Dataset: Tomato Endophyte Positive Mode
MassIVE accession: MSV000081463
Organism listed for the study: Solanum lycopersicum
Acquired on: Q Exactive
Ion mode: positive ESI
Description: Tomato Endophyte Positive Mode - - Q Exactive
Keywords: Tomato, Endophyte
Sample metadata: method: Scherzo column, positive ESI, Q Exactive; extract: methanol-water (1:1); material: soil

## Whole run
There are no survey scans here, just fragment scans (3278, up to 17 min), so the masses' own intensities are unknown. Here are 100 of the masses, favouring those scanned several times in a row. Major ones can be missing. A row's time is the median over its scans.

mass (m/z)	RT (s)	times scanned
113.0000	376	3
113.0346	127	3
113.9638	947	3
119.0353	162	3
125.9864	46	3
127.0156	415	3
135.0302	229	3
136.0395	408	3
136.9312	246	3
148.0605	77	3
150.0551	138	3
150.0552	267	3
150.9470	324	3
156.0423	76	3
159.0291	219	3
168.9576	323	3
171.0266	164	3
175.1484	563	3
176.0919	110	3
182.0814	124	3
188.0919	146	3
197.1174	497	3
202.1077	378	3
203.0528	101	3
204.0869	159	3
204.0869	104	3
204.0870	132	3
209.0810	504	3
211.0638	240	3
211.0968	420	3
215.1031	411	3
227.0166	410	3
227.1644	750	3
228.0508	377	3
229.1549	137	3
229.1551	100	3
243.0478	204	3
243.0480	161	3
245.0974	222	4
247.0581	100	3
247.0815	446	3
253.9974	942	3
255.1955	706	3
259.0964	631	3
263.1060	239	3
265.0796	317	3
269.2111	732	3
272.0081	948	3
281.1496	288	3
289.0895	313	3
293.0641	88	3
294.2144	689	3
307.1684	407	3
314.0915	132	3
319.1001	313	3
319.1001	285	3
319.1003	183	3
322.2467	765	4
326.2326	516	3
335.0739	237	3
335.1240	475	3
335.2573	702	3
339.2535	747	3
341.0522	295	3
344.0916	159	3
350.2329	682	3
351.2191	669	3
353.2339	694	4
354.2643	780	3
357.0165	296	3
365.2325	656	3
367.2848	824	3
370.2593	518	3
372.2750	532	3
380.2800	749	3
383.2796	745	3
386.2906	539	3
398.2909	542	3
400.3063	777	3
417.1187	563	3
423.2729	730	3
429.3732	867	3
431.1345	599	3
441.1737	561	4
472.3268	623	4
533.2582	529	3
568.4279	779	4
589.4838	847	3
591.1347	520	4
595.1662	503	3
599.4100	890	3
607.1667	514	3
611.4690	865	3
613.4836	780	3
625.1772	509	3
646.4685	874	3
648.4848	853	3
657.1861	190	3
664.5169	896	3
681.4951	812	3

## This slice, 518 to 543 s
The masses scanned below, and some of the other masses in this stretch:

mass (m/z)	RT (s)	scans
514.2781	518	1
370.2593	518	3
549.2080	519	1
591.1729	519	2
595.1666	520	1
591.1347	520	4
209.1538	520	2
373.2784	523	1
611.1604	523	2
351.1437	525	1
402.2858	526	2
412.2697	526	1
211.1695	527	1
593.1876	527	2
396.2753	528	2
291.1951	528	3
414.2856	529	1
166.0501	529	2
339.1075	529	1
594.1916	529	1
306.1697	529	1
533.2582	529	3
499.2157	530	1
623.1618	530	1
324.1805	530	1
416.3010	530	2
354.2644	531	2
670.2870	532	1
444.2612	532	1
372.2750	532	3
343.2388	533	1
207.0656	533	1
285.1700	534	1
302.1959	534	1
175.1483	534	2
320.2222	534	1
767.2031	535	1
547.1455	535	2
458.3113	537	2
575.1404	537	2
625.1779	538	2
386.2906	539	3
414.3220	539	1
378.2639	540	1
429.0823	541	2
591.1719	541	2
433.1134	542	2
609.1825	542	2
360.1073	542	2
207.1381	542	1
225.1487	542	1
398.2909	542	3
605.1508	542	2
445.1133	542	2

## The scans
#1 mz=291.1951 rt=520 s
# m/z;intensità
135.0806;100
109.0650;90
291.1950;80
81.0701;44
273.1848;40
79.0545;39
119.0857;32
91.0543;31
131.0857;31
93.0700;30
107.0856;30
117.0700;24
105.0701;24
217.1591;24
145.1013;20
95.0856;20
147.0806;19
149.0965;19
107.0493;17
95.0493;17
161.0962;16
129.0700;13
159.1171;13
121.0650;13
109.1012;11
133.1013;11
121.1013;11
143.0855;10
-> Composition C18H27O3+; not identified further. Confidence 1.00.
Assigned peaks:
m/z 79.0545 C6H7+
m/z 81.0701 C6H9+
m/z 91.0543 C7H7+
m/z 93.0700 C7H9+
m/z 95.0493 C6H7O+
m/z 95.0856 C7H11+
m/z 105.0701 C8H9+
m/z 107.0493 C7H7O+
m/z 107.0856 C8H11+
m/z 109.0650 C7H9O+
m/z 109.1012 C8H13+
m/z 117.0700 C9H9+
m/z 119.0857 C9H11+
m/z 121.0650 C8H9O+
m/z 121.1013 C9H13+
m/z 129.0700 C10H9+
m/z 131.0857 C10H11+
m/z 133.1013 C10H13+
m/z 135.0806 C9H11O+
m/z 143.0855 C11H11+
m/z 145.1013 C11H13+
m/z 147.0806 C10H11O+
m/z 149.0965 C10H13O+
m/z 159.1171 C12H15+
m/z 161.0962 C11H13O+
m/z 217.1591 C15H21O+ loss of C3H6O2
m/z 273.1848 C18H25O2+ loss of H2O
m/z 291.1950 C18H27O3+ precursor

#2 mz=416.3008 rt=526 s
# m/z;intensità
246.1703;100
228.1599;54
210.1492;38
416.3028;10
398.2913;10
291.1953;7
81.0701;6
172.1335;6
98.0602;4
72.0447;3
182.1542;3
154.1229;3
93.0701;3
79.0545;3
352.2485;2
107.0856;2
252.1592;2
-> C22H42NO6+; most likely C22H41NO6 as [M+H]+. No structure assigned. Confidence 0.78.
Assigned peaks:
m/z 81.0701 C6H9+
m/z 172.1335 C9H18NO2+
m/z 210.1492 C12H20NO2+
m/z 228.1599 C12H22NO3+
m/z 246.1703 C12H24NO4+
m/z 398.2913 C22H40NO5+ loss of H2O
m/z 416.3028 C22H42NO6+ precursor

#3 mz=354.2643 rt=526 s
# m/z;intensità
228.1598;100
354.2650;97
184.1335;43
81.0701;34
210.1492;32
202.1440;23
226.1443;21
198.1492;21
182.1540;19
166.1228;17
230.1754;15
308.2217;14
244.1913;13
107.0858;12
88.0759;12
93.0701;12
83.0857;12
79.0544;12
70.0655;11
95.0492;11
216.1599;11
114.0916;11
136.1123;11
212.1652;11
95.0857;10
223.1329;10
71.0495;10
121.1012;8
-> Composition C20H36NO4+; not identified further. Confidence 0.99.
Assigned peaks:
m/z 70.0655 C4H8N+
m/z 71.0495 C4H7O+
m/z 79.0544 C6H7+
m/z 81.0701 C6H9+
m/z 83.0857 C6H11+
m/z 88.0759 C4H10NO+
m/z 93.0701 C7H9+
m/z 95.0492 C6H7O+
m/z 95.0857 C7H11+
m/z 107.0858 C8H11+
m/z 114.0916 C6H12NO+
m/z 121.1012 C9H13+
m/z 136.1123 C9H14N+
m/z 166.1228 C10H16NO+
m/z 182.1540 C11H20NO+
m/z 184.1335 C10H18NO2+
m/z 198.1492 C11H20NO2+
m/z 202.1440 C10H20NO3+
m/z 210.1492 C12H20NO2+
m/z 212.1652 C12H22NO2+
m/z 216.1599 C11H22NO3+
m/z 223.1329 C13H19O3+
m/z 226.1443 C12H20NO3+
m/z 228.1598 C12H22NO3+
m/z 230.1754 C12H24NO3+
m/z 244.1913 C13H26NO3+
m/z 308.2217 C18H30NO3+ loss of C2H6O
m/z 354.2650 C20H36NO4+ precursor

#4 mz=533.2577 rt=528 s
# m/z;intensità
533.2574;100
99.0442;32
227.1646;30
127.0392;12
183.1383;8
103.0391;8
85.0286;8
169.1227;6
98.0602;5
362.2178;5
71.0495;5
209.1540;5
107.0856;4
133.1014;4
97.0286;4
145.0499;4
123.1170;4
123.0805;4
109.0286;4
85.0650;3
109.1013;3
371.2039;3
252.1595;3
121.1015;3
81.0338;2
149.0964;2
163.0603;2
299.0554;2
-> Composition C25H41O12+; not identified further. Confidence 0.99.
Assigned peaks:
m/z 71.0495 C4H7O+
m/z 81.0338 C5H5O+
m/z 85.0286 C4H5O2+
m/z 85.0650 C5H9O+
m/z 97.0286 C5H5O2+
m/z 99.0442 C5H7O2+
m/z 103.0391 C4H7O3+
m/z 107.0856 C8H11+
m/z 109.0286 C6H5O2+
m/z 109.1013 C8H13+
m/z 121.1015 C9H13+
m/z 123.0805 C8H11O+
m/z 123.1170 C9H15+
m/z 127.0392 C6H7O3+
m/z 133.1014 C10H13+
m/z 145.0499 C6H9O4+
m/z 149.0964 C10H13O+
m/z 163.0603 C6H11O5+
m/z 169.1227 C10H17O2+
m/z 183.1383 C11H19O2+
m/z 209.1540 C13H21O2+
m/z 227.1646 C13H23O3+
m/z 533.2574 C25H41O12+ precursor

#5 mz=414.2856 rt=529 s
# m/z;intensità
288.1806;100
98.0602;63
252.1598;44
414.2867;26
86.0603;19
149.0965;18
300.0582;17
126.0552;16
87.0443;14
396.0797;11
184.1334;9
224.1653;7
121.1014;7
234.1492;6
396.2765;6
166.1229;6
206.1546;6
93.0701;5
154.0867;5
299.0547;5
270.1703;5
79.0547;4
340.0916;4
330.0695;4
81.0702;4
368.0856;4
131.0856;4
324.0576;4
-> C22H40NO6+; most likely C22H39NO6 as [M+H]+. No structure assigned. Confidence 0.78.
Assigned peaks:
m/z 79.0547 C6H7+
m/z 81.0702 C6H9+
m/z 86.0603 C4H8NO+
m/z 87.0443 C4H7O2+
m/z 93.0701 C7H9+
m/z 98.0602 C5H8NO+
m/z 121.1014 C9H13+
m/z 126.0552 C6H8NO2+
m/z 149.0965 C10H13O+
m/z 154.0867 C8H12NO2+
m/z 166.1229 C10H16NO+
m/z 184.1334 C10H18NO2+
m/z 206.1546 C13H20NO+
m/z 224.1653 C13H22NO2+
m/z 252.1598 C14H22NO3+
m/z 270.1703 C14H24NO4+
m/z 288.1806 C14H26NO5+
m/z 396.2765 C22H38NO5+ loss of H2O
m/z 414.2867 C22H40NO6+ precursor

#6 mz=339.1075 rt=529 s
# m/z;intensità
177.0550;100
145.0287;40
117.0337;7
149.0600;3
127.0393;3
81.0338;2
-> Composition C16H19O8+; not identified further. Confidence 1.00. Likely class: Cinnamic acids and derivatives.
Assigned peaks:
m/z 117.0337 C8H5O+
m/z 145.0287 C9H5O2+
m/z 177.0550 C10H9O3+

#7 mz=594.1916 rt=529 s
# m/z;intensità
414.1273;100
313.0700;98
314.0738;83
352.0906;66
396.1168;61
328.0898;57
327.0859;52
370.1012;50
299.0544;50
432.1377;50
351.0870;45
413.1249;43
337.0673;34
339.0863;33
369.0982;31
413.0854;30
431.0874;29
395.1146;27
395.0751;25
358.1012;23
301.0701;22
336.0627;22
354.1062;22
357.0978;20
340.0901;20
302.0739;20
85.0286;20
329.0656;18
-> C28H33O14+; most likely C28H32O14 as [M+H]+. No structure assigned. Confidence 0.87. Likely class: Flavonoids. The selected precursor is its M+1 isotope peak.

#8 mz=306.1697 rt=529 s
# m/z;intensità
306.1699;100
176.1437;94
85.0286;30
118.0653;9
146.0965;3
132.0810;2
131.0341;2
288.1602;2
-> Composition C17H24NO4+; not identified further. Confidence 0.99.
Assigned peaks:
m/z 85.0286 C4H5O2+
m/z 118.0653 C8H8N+
m/z 176.1437 C12H18N+
m/z 306.1699 C17H24NO4+ precursor

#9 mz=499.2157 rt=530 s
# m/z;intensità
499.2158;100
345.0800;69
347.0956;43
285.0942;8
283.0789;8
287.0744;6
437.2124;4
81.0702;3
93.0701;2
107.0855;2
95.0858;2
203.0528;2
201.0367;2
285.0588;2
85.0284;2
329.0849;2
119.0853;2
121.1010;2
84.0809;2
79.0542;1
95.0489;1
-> C22H36NaO11+; most likely C22H36O11 as [M+Na]+. No structure assigned. Confidence 0.97.
Assigned peaks:
m/z 81.0702 C6H9+
m/z 283.0789 C11H16NaO7+
m/z 285.0942 C11H18NaO7+
m/z 287.0744 C10H16NaO8+
m/z 345.0800 C12H18NaO10+
m/z 347.0956 C12H20NaO10+
m/z 499.2158 C22H36NaO11+ precursor
Structure candidates for C22H36O11 [M+Na]+, most likely first:
C=CC(C)(CCC=C(C)CO)OC1OC(COC(=O)CC(C)(O)CC(=O)O)C(O)C(O)C1O (in silico) (0.14)
other (0.86)

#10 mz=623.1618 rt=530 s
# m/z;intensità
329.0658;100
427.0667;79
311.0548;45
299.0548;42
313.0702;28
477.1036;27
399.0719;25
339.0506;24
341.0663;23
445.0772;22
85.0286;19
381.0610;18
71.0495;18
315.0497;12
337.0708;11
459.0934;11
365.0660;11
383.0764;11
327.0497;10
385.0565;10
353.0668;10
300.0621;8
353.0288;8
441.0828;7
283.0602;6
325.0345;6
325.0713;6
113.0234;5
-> C28H31O16+; most likely C28H30O16 as [M+H]+. No structure assigned. Confidence 1.00. Likely class: Flavonoids.
Assigned peaks:
m/z 71.0495 C4H7O+
m/z 85.0286 C4H5O2+
m/z 113.0234 C5H5O3+
m/z 283.0602 C16H11O5+
m/z 299.0548 C16H11O6+
m/z 311.0548 C17H11O6+
m/z 313.0702 C17H13O6+
m/z 315.0497 C16H11O7+
m/z 325.0345 C17H9O7+
m/z 325.0713 C18H13O6+
m/z 327.0497 C17H11O7+
m/z 329.0658 C17H13O7+
m/z 337.0708 C19H13O6+
m/z 339.0506 C18H11O7+
m/z 341.0663 C18H13O7+
m/z 353.0668 C19H13O7+
m/z 365.0660 C20H13O7+
m/z 381.0610 C20H13O8+
m/z 383.0764 C20H15O8+
m/z 385.0565 C19H13O9+
m/z 399.0719 C20H15O9+
m/z 427.0667 C21H15O10+
m/z 441.0828 C22H17O10+
m/z 445.0772 C21H17O11+
m/z 459.0934 C22H19O11+
m/z 477.1036 C22H21O12+

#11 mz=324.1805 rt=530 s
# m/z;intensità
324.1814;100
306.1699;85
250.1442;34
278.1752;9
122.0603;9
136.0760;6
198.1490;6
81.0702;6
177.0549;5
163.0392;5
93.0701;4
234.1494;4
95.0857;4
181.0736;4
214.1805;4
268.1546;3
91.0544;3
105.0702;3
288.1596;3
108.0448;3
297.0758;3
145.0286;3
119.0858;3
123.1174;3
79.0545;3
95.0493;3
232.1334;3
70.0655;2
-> C17H26NO5+; most likely C17H25NO5 as [M+H]+. No structure assigned. Confidence 0.75.
Assigned peaks:
m/z 81.0702 C6H9+
m/z 93.0701 C7H9+
m/z 95.0857 C7H11+
m/z 122.0603 C7H8NO+
m/z 136.0760 C8H10NO+
m/z 163.0392 C9H7O3+
m/z 177.0549 C10H9O3+
m/z 198.1490 C11H20NO2+
m/z 234.1494 C14H20NO2+ loss of C3H6O3
m/z 250.1442 C14H20NO3+ loss of C3H6O2
m/z 278.1752 C16H24NO3+ loss of CH2O2
m/z 306.1699 C17H24NO4+ loss of H2O
m/z 324.1814 C17H26NO5+ precursor

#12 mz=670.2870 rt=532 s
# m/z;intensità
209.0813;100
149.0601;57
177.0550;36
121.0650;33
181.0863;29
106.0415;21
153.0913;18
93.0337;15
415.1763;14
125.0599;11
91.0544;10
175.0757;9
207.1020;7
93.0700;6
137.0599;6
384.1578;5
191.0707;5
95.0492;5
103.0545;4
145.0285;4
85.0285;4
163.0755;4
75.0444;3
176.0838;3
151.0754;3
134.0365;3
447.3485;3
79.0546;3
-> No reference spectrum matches. Candidate ion formulas, none certain: C35H44NO12+ 0.45. Fragments with one fitting formula: 125.0599 C7H9O2+, 121.0650 C8H9O+, 93.0700 C7H9+, 93.0337 C6H5O+, 91.0544 C7H7+.

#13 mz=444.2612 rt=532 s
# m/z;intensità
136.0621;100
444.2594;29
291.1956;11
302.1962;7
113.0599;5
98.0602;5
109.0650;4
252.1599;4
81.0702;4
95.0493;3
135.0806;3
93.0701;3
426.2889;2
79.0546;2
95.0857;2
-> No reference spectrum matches. Candidate ion formulas, none certain: C23H34N5O4+ 0.11. Fragments with one fitting formula: 136.0621 C5H6N5+, 113.0599 C6H9O2+.

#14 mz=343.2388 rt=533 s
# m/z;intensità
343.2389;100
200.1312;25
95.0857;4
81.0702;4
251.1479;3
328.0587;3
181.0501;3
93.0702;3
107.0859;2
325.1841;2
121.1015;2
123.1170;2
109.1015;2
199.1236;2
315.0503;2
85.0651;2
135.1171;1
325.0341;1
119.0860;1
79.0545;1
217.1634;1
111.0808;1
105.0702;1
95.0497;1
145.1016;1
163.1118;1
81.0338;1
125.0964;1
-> Tentative composition C21H31N2O2+. Another ion of the same compound would help confirm this. Confidence 0.67.
Assigned peaks:
m/z 79.0545 C6H7+
m/z 81.0338 C5H5O+
m/z 81.0702 C6H9+
m/z 85.0651 C5H9O+
m/z 93.0702 C7H9+
m/z 95.0497 C6H7O+
m/z 95.0857 C7H11+
m/z 105.0702 C8H9+
m/z 107.0859 C8H11+
m/z 109.1015 C8H13+
m/z 111.0808 C7H11O+
m/z 119.0860 C9H11+
m/z 121.1015 C9H13+
m/z 123.1170 C9H15+
m/z 125.0964 C8H13O+
m/z 135.1171 C10H15+
m/z 145.1016 C11H13+
m/z 163.1118 C11H15O+
m/z 199.1236 C13H15N2+
m/z 200.1312 C13H16N2+•
m/z 343.2389 C21H31N2O2+ precursor

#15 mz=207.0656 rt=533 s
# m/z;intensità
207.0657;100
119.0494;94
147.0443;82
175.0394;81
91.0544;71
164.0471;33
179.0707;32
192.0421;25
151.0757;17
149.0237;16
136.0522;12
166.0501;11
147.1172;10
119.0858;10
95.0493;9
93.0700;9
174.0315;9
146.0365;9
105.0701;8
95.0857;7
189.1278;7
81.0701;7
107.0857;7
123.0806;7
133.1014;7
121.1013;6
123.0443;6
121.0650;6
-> Composition C11H11O4+; not identified further. Confidence 1.00. Likely class: Cinnamic acids and derivatives.
Assigned peaks:
m/z 91.0544 C7H7+
m/z 93.0700 C7H9+
m/z 95.0493 C6H7O+
m/z 105.0701 C8H9+
m/z 107.0857 C8H11+ loss of C3O4
m/z 119.0494 C8H7O+ loss of C3H4O3
m/z 119.0858 C9H11+ loss of C2O4
m/z 121.0650 C8H9O+ loss of C3H2O3
m/z 123.0443 C7H7O2+ loss of C4H4O2
m/z 123.0806 C8H11O+ loss of C3O3
m/z 136.0522 C8H8O2+•
m/z 147.0443 C9H7O2+ loss of C2H4O2
m/z 149.0237 C8H5O3+ loss of C3H6O
m/z 151.0757 C9H11O2+ loss of C2O2
m/z 164.0471 C9H8O3+•
m/z 175.0394 C10H7O3+ loss of CH4O
m/z 179.0707 C10H11O3+ loss of CO
m/z 192.0421 C10H8O4+•
m/z 207.0657 C11H11O4+ precursor

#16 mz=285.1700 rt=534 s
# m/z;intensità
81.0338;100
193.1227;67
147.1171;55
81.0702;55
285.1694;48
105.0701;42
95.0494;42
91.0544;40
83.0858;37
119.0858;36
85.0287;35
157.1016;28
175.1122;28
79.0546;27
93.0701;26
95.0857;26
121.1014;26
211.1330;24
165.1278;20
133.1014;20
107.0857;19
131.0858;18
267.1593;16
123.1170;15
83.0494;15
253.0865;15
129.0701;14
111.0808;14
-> Composition C15H25O5+; not identified further. Confidence 1.00. Likely class: Fatty Acyls.
Assigned peaks:
m/z 79.0546 C6H7+
m/z 81.0338 C5H5O+
m/z 81.0702 C6H9+
m/z 83.0494 C5H7O+
m/z 83.0858 C6H11+
m/z 85.0287 C4H5O2+
m/z 91.0544 C7H7+
m/z 93.0701 C7H9+
m/z 95.0494 C6H7O+
m/z 95.0857 C7H11+
m/z 105.0701 C8H9+
m/z 107.0857 C8H11+
m/z 111.0808 C7H11O+
m/z 119.0858 C9H11+
m/z 121.1014 C9H13+
m/z 123.1170 C9H15+
m/z 129.0701 C10H9+
m/z 131.0858 C10H11+
m/z 133.1014 C10H13+
m/z 147.1171 C11H15+
m/z 157.1016 C12H13+
m/z 165.1278 C11H17O+
m/z 175.1122 C12H15O+
m/z 193.1227 C12H17O2+ loss of C3H8O3
m/z 211.1330 C12H19O3+ loss of C3H6O2
m/z 267.1593 C15H23O4+ loss of H2O
m/z 285.1694 C15H25O5+ precursor

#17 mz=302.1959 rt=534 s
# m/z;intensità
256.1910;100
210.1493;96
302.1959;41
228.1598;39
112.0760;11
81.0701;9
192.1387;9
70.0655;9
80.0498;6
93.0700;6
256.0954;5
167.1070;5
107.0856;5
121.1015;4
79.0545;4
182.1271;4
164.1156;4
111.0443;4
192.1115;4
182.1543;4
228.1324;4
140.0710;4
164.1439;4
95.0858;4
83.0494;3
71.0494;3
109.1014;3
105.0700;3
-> C15H28NO5+; most likely C15H27NO5 as [M+H]+. No structure assigned. Confidence 0.97.
Assigned peaks:
m/z 70.0655 C4H8N+
m/z 79.0545 C6H7+
m/z 80.0498 C5H6N+
m/z 81.0701 C6H9+
m/z 93.0700 C7H9+
m/z 107.0856 C8H11+
m/z 112.0760 C6H10NO+
m/z 121.1015 C9H13+
m/z 167.1070 C10H15O2+
m/z 192.1387 C12H18NO+
m/z 210.1493 C12H20NO2+ loss of C3H8O3
m/z 228.1598 C12H22NO3+ loss of C3H6O2
m/z 256.1910 C14H26NO3+ loss of CH2O2
m/z 302.1959 C15H28NO5+ precursor

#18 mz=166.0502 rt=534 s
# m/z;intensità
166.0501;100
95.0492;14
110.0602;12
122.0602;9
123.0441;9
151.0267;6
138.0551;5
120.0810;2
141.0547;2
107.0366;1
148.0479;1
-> Level 2: Coixol | C8H7NO3 | [M+H]+ | COc1ccc2[nH]c(=O)oc2c1. Belongs to Benzoxazoles.
Assigned peaks:
m/z 95.0492 C6H7O+ loss of C2HNO2
m/z 110.0602 C6H8NO+ loss of C2O2
m/z 122.0602 C7H8NO+ loss of CO2
m/z 123.0441 C7H7O2+ loss of HNCO
m/z 138.0551 C7H8NO2+ loss of CO
m/z 151.0267 C7H5NO3+•
m/z 166.0501 C8H8NO3+ precursor

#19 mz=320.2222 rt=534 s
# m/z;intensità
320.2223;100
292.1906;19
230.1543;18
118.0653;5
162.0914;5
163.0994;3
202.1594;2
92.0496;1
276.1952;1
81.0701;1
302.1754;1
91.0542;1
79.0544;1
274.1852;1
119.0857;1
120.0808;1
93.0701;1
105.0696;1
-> Composition C19H30NO3+; not identified further. Confidence 1.00.
Assigned peaks:
m/z 81.0701 C6H9+
m/z 92.0496 C6H6N+
m/z 118.0653 C8H8N+
m/z 162.0914 C10H12NO+
m/z 163.0994 C10H13NO+•
m/z 202.1594 C14H20N+
m/z 230.1543 C15H20NO+ loss of C4H10O2
m/z 276.1952 C17H26NO2+ loss of C2H4O
m/z 292.1906 C17H26NO3+ loss of C2H4
m/z 320.2223 C19H30NO3+ precursor

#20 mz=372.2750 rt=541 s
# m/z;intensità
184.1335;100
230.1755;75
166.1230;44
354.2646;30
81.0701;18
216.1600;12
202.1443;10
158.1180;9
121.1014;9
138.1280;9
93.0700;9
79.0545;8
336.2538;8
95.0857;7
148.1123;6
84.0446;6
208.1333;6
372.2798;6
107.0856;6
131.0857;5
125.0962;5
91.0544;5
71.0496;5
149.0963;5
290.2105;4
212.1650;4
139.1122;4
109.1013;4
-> C20H38NO5+; most likely C20H37NO5 as [M+H]+. No structure assigned. Confidence 0.87.
Assigned peaks:
m/z 71.0496 C4H7O+
m/z 79.0545 C6H7+
m/z 81.0701 C6H9+
m/z 84.0446 C4H6NO+
m/z 91.0544 C7H7+
m/z 93.0700 C7H9+
m/z 95.0857 C7H11+
m/z 107.0856 C8H11+
m/z 109.1013 C8H13+
m/z 121.1014 C9H13+
m/z 125.0962 C8H13O+
m/z 131.0857 C10H11+
m/z 138.1280 C9H16N+
m/z 139.1122 C9H15O+
m/z 148.1123 C10H14N+
m/z 149.0963 C10H13O+
m/z 158.1180 C8H16NO2+
m/z 166.1230 C10H16NO+
m/z 184.1335 C10H18NO2+
m/z 202.1443 C10H20NO3+
m/z 212.1650 C12H22NO2+
m/z 216.1600 C11H22NO3+
m/z 230.1755 C12H24NO3+
m/z 336.2538 C20H34NO3+ loss of 2 H2O
m/z 354.2646 C20H36NO4+ loss of H2O

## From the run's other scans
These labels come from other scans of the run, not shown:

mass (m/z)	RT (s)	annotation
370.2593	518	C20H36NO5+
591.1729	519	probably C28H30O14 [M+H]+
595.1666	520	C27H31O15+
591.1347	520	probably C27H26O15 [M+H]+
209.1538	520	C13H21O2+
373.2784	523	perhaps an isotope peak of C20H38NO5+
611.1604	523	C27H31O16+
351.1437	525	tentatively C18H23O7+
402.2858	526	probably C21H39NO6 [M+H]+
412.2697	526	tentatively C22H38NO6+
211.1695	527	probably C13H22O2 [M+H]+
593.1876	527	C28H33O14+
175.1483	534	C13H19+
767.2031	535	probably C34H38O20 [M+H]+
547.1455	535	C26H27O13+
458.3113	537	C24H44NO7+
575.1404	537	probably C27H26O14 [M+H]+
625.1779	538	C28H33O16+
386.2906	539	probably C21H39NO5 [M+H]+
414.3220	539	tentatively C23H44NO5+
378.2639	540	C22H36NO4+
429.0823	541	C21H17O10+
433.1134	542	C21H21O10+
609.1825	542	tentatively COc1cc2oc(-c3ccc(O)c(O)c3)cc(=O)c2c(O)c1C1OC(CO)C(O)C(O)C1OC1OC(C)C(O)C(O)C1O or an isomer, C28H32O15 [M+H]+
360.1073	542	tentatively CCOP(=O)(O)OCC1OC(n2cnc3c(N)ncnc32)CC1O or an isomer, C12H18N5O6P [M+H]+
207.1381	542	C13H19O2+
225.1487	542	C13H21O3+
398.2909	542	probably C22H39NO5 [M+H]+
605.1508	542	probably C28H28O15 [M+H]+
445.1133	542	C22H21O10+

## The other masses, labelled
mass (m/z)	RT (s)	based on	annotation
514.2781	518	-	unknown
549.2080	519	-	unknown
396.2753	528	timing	probably [M+H-H2O]+ of the molecule that gives 414.2856 (C22H39NO6)
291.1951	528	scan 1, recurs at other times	C18H27O3+ (perhaps background, or a peak's tail)
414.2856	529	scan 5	probably C22H39NO6 [M+H]+
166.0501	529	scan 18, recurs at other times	putatively Coixol, C8H7NO3 [M+H]+ (perhaps background, or a peak's tail)
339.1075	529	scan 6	C16H19O8+
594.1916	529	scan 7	perhaps an isotope peak of C28H33O14+
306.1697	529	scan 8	C17H24NO4+
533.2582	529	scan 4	C25H41O12+
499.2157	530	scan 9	probably C22H36O11 [M+Na]+
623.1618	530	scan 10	probably C28H30O16 [M+H]+
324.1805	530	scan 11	probably C17H25NO5 [M+H]+
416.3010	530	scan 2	probably C22H41NO6 [M+H]+
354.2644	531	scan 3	C20H36NO4+
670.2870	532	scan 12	unknown
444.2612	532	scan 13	unknown
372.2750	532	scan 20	probably C20H37NO5 [M+H]+
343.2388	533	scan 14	tentatively C21H31N2O2+
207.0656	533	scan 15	C11H11O4+
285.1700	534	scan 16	C15H25O5+
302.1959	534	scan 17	probably C15H27NO5 [M+H]+
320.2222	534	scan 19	C19H30NO3+
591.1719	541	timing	probably [M+H-H2O]+ of the molecule that gives 609.1825 (C28H32O15)

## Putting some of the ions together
- At 529 s, 2 masses probably come from one molecule, C22H39NO6: 414.2856 [M+H]+ and 396.2753 [M+H-H2O]+.
- At 542 s, 2 masses probably come from one molecule, tentatively COc1cc2oc(-c3ccc(O)c(O)c3)cc(=O)c2c(O)c1C1OC(CO)C(O)C(O)C1OC1OC(C)C(O)C(O)C1O or an isomer (C28H32O15): 609.1825 [M+H]+ and 591.1719 [M+H-H2O]+.